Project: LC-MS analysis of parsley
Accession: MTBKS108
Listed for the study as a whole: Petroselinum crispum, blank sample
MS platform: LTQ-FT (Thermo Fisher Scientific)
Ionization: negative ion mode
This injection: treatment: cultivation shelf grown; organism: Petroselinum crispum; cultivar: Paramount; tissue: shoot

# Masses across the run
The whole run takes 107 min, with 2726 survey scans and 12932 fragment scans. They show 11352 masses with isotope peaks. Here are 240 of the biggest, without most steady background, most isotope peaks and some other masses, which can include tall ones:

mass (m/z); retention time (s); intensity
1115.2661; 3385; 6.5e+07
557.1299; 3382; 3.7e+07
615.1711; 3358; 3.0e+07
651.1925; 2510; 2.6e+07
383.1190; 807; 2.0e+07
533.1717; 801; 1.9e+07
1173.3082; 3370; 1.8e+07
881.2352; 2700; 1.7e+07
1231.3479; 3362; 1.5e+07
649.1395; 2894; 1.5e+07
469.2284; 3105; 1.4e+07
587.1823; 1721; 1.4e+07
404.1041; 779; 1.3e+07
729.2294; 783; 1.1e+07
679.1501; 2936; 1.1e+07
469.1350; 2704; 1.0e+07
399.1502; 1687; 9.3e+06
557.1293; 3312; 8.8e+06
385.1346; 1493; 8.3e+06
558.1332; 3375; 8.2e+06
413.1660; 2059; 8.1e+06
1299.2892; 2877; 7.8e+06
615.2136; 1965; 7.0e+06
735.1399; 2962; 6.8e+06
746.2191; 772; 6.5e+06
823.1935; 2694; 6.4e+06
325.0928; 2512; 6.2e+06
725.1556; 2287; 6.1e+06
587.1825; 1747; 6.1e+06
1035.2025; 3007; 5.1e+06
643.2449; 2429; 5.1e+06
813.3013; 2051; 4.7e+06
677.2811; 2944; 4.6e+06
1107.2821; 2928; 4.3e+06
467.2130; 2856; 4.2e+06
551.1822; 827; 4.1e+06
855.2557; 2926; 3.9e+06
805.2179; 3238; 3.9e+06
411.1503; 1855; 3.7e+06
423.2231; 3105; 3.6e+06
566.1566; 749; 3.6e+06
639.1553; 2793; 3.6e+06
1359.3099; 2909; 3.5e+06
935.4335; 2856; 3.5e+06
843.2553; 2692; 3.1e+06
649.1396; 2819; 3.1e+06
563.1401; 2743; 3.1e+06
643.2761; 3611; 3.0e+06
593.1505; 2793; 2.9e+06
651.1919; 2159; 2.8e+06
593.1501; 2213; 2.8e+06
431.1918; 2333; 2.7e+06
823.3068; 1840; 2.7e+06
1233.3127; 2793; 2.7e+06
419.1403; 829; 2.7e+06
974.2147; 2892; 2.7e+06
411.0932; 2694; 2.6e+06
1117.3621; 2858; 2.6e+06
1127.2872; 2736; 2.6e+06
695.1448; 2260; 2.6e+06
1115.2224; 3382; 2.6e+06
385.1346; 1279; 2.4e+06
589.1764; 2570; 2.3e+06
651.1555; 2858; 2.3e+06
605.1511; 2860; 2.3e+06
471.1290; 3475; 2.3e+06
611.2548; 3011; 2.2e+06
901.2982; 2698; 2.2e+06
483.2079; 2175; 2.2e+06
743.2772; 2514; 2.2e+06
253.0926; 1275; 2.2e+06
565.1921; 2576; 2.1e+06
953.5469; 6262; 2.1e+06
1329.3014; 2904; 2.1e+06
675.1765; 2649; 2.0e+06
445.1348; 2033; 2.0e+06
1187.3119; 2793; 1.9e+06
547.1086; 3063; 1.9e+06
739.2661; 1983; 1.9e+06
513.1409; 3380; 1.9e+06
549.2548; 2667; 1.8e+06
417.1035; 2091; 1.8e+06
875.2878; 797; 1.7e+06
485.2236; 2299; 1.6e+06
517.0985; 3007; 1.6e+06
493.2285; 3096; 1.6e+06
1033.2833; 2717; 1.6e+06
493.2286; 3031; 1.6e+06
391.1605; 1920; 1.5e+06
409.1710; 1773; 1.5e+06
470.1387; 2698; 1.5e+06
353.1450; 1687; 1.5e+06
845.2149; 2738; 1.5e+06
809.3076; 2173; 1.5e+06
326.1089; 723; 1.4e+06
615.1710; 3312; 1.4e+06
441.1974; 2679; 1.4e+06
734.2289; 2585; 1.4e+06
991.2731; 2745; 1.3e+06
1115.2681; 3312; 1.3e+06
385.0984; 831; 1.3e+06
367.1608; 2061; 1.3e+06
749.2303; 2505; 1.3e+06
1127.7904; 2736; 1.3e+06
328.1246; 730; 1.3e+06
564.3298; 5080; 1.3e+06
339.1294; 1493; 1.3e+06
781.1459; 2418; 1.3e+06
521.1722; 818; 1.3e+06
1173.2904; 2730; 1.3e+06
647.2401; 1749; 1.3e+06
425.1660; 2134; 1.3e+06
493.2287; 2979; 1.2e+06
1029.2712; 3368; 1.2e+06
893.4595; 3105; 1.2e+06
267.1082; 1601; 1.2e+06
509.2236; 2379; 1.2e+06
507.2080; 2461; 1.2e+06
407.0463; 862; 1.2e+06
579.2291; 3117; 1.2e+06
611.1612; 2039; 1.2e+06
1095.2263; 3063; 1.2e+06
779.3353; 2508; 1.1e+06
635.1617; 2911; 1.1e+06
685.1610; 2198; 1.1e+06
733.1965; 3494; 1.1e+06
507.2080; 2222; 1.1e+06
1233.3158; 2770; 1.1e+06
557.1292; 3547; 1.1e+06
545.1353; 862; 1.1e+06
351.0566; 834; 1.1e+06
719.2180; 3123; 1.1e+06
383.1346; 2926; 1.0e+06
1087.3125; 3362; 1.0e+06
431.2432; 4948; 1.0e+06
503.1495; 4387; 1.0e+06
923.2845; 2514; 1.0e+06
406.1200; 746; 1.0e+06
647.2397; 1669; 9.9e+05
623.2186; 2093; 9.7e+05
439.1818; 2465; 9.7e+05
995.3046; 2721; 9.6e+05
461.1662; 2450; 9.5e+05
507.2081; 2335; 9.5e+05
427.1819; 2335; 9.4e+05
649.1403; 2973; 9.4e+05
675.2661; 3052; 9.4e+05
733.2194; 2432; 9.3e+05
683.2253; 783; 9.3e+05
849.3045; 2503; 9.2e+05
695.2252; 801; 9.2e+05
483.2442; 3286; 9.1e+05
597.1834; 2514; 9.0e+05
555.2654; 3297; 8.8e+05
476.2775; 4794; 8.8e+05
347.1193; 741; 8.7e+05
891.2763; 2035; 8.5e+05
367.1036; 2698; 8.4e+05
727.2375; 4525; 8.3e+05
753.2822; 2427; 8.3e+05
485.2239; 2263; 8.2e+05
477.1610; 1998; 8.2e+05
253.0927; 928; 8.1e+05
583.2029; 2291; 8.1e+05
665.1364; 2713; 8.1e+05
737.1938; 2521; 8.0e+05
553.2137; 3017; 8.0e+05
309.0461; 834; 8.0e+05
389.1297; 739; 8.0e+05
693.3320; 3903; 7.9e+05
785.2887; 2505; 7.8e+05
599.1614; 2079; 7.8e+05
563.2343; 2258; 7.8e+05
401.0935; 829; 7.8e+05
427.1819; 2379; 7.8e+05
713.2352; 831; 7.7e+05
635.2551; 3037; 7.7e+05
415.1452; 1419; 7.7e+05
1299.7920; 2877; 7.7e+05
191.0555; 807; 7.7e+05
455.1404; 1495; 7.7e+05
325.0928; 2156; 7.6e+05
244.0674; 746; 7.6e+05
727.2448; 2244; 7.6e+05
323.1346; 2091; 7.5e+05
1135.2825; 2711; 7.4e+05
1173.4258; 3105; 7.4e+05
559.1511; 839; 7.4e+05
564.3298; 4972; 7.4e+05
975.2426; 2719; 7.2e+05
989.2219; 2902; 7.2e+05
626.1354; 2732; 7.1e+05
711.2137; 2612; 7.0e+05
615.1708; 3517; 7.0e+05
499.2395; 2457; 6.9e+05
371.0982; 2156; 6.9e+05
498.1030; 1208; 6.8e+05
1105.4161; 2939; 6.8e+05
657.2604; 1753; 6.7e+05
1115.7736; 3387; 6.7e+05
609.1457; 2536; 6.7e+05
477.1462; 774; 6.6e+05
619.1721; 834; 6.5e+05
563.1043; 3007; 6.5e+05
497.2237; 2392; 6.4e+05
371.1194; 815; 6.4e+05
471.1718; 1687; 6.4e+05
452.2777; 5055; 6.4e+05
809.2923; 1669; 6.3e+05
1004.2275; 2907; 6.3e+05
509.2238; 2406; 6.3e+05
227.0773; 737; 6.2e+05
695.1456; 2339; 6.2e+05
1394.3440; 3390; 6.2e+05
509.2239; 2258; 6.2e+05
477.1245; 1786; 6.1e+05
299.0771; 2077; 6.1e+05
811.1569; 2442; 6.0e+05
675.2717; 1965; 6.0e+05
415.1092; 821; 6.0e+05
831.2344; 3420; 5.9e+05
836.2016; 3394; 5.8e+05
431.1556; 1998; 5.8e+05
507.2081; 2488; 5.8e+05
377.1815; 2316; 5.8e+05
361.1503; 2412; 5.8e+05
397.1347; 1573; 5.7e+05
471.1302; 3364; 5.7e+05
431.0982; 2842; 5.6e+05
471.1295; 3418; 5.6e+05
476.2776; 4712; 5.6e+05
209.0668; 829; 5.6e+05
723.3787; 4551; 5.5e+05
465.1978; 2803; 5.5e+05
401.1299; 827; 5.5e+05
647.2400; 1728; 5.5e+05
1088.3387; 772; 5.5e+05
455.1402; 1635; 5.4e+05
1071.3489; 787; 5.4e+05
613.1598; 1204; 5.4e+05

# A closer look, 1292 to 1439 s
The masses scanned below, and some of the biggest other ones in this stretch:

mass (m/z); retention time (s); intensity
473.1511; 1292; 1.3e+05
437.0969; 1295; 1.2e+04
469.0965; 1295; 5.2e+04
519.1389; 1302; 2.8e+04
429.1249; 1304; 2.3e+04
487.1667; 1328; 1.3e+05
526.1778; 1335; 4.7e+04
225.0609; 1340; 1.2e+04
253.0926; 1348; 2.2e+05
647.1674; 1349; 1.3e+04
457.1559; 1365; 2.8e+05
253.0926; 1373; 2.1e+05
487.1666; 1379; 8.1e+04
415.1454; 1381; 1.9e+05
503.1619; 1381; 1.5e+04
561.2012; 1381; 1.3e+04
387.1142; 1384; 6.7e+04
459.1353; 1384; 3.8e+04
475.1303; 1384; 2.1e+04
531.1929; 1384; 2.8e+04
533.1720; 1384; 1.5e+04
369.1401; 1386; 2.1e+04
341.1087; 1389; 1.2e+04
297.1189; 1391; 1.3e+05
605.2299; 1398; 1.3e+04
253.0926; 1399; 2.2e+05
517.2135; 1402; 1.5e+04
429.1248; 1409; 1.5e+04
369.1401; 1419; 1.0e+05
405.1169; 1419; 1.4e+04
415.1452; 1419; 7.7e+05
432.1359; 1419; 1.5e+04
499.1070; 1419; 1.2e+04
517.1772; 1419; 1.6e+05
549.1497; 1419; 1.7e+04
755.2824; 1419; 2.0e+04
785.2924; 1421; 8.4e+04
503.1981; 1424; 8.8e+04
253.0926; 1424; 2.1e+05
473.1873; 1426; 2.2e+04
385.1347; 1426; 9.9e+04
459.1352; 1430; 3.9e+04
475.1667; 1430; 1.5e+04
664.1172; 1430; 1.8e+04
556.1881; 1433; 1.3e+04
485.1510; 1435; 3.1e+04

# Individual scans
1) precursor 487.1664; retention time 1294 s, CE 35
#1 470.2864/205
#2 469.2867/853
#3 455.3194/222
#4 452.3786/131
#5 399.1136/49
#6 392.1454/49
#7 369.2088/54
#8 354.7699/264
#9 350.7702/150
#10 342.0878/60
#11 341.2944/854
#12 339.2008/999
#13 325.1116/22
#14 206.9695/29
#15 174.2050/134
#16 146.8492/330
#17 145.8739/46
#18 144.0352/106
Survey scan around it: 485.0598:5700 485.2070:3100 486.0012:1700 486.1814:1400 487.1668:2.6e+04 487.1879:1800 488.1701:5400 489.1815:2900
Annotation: Ion formula probably C18H31O15-. A better scan would help confirm this. Some main peaks are unassigned, so the spectrum may be mixed.

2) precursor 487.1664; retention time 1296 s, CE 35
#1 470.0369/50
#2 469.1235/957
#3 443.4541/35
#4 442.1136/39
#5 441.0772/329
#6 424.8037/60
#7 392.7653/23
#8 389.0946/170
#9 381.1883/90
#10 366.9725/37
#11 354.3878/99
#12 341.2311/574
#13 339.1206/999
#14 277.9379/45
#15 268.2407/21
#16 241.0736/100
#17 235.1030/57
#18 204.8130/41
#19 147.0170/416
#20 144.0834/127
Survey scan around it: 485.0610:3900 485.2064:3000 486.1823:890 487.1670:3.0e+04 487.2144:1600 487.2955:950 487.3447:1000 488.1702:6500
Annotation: Ion formula probably C18H31O15-. A better scan would help confirm this. Some main peaks are unassigned, so the spectrum may be mixed.

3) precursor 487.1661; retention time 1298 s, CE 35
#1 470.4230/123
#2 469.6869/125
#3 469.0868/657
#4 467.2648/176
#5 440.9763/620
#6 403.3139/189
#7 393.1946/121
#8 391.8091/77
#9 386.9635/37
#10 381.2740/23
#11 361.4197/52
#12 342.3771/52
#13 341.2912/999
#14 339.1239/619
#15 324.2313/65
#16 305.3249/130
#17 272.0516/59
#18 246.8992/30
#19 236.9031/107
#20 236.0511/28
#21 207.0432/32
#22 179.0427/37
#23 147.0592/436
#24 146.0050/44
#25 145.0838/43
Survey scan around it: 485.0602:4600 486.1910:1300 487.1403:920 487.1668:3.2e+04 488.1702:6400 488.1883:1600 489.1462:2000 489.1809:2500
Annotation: Ion formula probably C18H31O15-. A better scan would help confirm this. Some main peaks are unassigned, so the spectrum may be mixed.

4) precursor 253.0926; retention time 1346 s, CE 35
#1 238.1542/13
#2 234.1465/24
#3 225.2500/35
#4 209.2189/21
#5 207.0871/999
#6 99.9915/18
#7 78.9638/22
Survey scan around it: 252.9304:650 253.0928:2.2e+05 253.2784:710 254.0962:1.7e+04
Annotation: The ion is C9H17O8-. Estimated probability 0.96.
Assigned peaks: m/z 207.0871 C8H15O6-

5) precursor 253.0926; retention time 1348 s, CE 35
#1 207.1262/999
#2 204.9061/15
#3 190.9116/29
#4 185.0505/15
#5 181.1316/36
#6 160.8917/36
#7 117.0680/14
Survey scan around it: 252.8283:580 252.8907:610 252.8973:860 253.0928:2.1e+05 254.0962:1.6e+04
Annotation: Ion formula probably C9H17O8-. Some main peaks are unassigned, so the spectrum may be mixed.

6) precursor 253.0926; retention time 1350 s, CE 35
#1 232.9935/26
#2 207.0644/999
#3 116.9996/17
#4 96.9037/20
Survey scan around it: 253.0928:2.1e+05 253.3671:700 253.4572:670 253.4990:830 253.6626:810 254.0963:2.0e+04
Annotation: The ion is C9H17O8-. A better scan would help confirm this. Some main peaks are unassigned, so the spectrum may be mixed.

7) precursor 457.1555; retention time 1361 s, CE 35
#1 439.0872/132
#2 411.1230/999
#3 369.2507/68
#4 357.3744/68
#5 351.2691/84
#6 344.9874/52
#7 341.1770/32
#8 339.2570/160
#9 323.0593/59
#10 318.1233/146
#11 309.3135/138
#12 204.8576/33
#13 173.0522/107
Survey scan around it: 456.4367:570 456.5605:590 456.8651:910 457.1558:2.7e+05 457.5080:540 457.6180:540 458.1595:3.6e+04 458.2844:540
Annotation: Candidate ion formulas, none certain: C23H26FN4OS2- 0.09. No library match.

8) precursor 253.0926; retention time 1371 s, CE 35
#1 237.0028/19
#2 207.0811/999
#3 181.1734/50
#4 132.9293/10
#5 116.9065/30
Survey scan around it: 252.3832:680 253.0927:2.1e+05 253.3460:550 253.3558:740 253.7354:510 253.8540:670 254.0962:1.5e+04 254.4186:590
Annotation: Ion formula probably C9H17O8-. A better scan would help confirm this. Some main peaks are unassigned, so the spectrum may be mixed.

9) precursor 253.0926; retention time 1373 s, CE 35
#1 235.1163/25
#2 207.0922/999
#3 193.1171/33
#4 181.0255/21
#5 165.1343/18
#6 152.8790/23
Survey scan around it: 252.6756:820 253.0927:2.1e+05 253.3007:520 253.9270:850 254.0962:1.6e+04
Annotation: Ion formula probably C9H17O8-. Some main peaks are unassigned, so the spectrum may be mixed.

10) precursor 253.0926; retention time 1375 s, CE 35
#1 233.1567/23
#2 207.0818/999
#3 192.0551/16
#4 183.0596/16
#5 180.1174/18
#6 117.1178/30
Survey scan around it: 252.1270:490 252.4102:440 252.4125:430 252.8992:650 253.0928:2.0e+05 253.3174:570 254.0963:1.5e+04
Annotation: Ion formula probably C9H17O8-. Some main peaks are unassigned, so the spectrum may be mixed.

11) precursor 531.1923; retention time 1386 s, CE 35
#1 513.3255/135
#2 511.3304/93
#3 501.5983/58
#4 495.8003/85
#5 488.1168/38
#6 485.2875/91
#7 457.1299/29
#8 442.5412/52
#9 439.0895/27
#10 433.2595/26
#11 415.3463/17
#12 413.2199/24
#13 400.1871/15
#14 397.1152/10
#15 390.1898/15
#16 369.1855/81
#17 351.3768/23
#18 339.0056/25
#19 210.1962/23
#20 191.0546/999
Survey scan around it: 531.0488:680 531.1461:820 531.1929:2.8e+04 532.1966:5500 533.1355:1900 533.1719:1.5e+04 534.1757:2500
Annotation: Candidate ion formulas, none certain: C31H29F2N2O2S- 0.21; C28H30F3N2O3S- 0.20. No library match.

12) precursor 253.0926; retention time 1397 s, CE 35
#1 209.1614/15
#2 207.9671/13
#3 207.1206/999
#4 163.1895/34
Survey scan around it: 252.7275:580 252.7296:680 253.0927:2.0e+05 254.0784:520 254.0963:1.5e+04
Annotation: Ion formula probably C9H17O8-. A better scan would help confirm this. Some main peaks are unassigned, so the spectrum may be mixed.

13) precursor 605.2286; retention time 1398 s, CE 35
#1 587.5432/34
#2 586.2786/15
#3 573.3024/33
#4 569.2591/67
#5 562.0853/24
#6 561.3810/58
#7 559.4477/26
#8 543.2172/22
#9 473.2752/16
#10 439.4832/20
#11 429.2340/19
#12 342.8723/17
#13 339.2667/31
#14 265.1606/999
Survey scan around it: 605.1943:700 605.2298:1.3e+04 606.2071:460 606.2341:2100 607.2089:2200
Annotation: Candidate ion formulas, none certain: C36H33N2O7- 0.15. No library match.

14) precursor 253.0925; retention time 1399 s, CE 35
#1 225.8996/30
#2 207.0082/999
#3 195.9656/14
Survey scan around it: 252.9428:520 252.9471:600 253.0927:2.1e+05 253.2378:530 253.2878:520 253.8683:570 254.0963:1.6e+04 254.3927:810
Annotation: Ion formula probably C9H17O8-. A better scan would help confirm this. Some main peaks are unassigned, so the spectrum may be mixed.

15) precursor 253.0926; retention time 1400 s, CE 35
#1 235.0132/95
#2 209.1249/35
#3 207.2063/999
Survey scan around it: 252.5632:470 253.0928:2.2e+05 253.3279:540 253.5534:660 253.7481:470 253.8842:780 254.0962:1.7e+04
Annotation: Ion formula probably C9H17O8-. A better scan would help confirm this. Some main peaks are unassigned, so the spectrum may be mixed.

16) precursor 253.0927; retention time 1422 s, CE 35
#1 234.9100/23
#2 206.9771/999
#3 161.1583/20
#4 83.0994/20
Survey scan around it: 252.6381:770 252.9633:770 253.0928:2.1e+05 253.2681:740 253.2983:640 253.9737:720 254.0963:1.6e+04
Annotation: Ion formula probably C9H17O8-. A better scan would help confirm this. Some main peaks are unassigned, so the spectrum may be mixed.

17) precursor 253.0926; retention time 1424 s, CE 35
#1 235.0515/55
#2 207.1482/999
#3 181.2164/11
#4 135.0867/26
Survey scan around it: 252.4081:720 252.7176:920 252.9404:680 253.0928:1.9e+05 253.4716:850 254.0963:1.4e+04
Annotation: Ion formula probably C9H17O8-. A better scan would help confirm this. Some main peaks are unassigned, so the spectrum may be mixed.

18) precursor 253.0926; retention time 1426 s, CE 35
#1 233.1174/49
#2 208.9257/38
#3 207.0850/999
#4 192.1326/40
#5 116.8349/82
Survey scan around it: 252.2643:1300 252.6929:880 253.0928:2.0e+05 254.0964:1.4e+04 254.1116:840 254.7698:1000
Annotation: Ion formula probably C9H17O8-.

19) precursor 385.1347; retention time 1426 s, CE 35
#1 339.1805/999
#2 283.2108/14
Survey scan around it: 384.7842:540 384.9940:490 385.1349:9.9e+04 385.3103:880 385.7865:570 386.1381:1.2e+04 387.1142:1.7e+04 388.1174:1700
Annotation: Ion formula probably C14H25O12-. This ion alone may not settle the call. Some main peaks are unassigned, so the spectrum may be mixed.

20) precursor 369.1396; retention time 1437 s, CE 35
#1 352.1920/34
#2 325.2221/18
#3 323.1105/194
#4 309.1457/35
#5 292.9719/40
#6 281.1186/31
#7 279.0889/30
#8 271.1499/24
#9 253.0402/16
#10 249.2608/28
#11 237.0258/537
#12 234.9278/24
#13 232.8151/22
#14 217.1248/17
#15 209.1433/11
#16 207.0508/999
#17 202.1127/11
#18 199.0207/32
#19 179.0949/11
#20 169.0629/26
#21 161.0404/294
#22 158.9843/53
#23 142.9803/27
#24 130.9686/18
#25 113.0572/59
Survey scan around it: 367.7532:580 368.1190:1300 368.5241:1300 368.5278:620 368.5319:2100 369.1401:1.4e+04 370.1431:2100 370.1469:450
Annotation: Ion formula probably C14H25O11-. Estimated probability 0.67.
Assigned peaks: m/z 237.0258 C7H9O9-; m/z 207.0508 C7H11O7-

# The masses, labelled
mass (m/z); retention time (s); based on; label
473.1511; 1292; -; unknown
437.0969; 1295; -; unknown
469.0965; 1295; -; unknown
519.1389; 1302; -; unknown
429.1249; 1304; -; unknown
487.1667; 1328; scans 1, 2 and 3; tentatively C18H31O15- (the spectrum may be mixed)
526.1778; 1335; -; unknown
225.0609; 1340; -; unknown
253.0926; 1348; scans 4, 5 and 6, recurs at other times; C9H17O8- (perhaps background, or a peak's tail)
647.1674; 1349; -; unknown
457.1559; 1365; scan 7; unknown
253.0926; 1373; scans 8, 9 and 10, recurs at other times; tentatively C9H17O8- (the spectrum may be mixed) (perhaps background, or a peak's tail)
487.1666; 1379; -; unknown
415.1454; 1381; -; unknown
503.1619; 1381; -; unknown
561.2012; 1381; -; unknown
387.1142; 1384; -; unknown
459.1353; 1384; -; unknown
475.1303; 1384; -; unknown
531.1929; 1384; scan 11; unknown
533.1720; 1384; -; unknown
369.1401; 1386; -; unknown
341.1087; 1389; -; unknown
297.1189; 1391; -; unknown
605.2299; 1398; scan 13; unknown
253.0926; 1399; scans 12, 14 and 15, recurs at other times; tentatively C9H17O8- (the spectrum may be mixed) (perhaps background, or a peak's tail)
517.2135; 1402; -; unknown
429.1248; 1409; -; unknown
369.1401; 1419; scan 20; tentatively C14H25O11-, which with 415.1452, 405.1169 and 432.1359 fits [M-H]- of C14H26O11
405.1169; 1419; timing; probably [M+Cl]- of the molecule that gives 369.1401 (tentatively C14H26O11)
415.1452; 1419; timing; probably [M+HCOO]- of the molecule that gives 369.1401 (tentatively C14H26O11)
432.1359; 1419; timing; probably [M+NO3]- of the molecule that gives 369.1401 (tentatively C14H26O11)
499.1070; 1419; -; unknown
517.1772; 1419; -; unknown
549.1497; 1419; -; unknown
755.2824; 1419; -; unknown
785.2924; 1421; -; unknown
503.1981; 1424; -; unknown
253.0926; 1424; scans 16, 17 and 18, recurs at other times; tentatively C9H17O8- (the spectrum may be mixed) (perhaps background, or a peak's tail)
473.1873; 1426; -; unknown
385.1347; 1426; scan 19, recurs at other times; tentatively C14H25O12- (the spectrum may be mixed) (perhaps background, or a peak's tail)
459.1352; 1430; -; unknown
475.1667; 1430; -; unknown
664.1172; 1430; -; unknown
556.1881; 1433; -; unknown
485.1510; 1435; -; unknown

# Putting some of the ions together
- At 1419 s, 4 masses probably come from one molecule, C14H26O11: 369.1401 [M-H]-, 415.1452 [M+HCOO]-, 405.1169 [M+Cl]- and 432.1359 [M+NO3]-.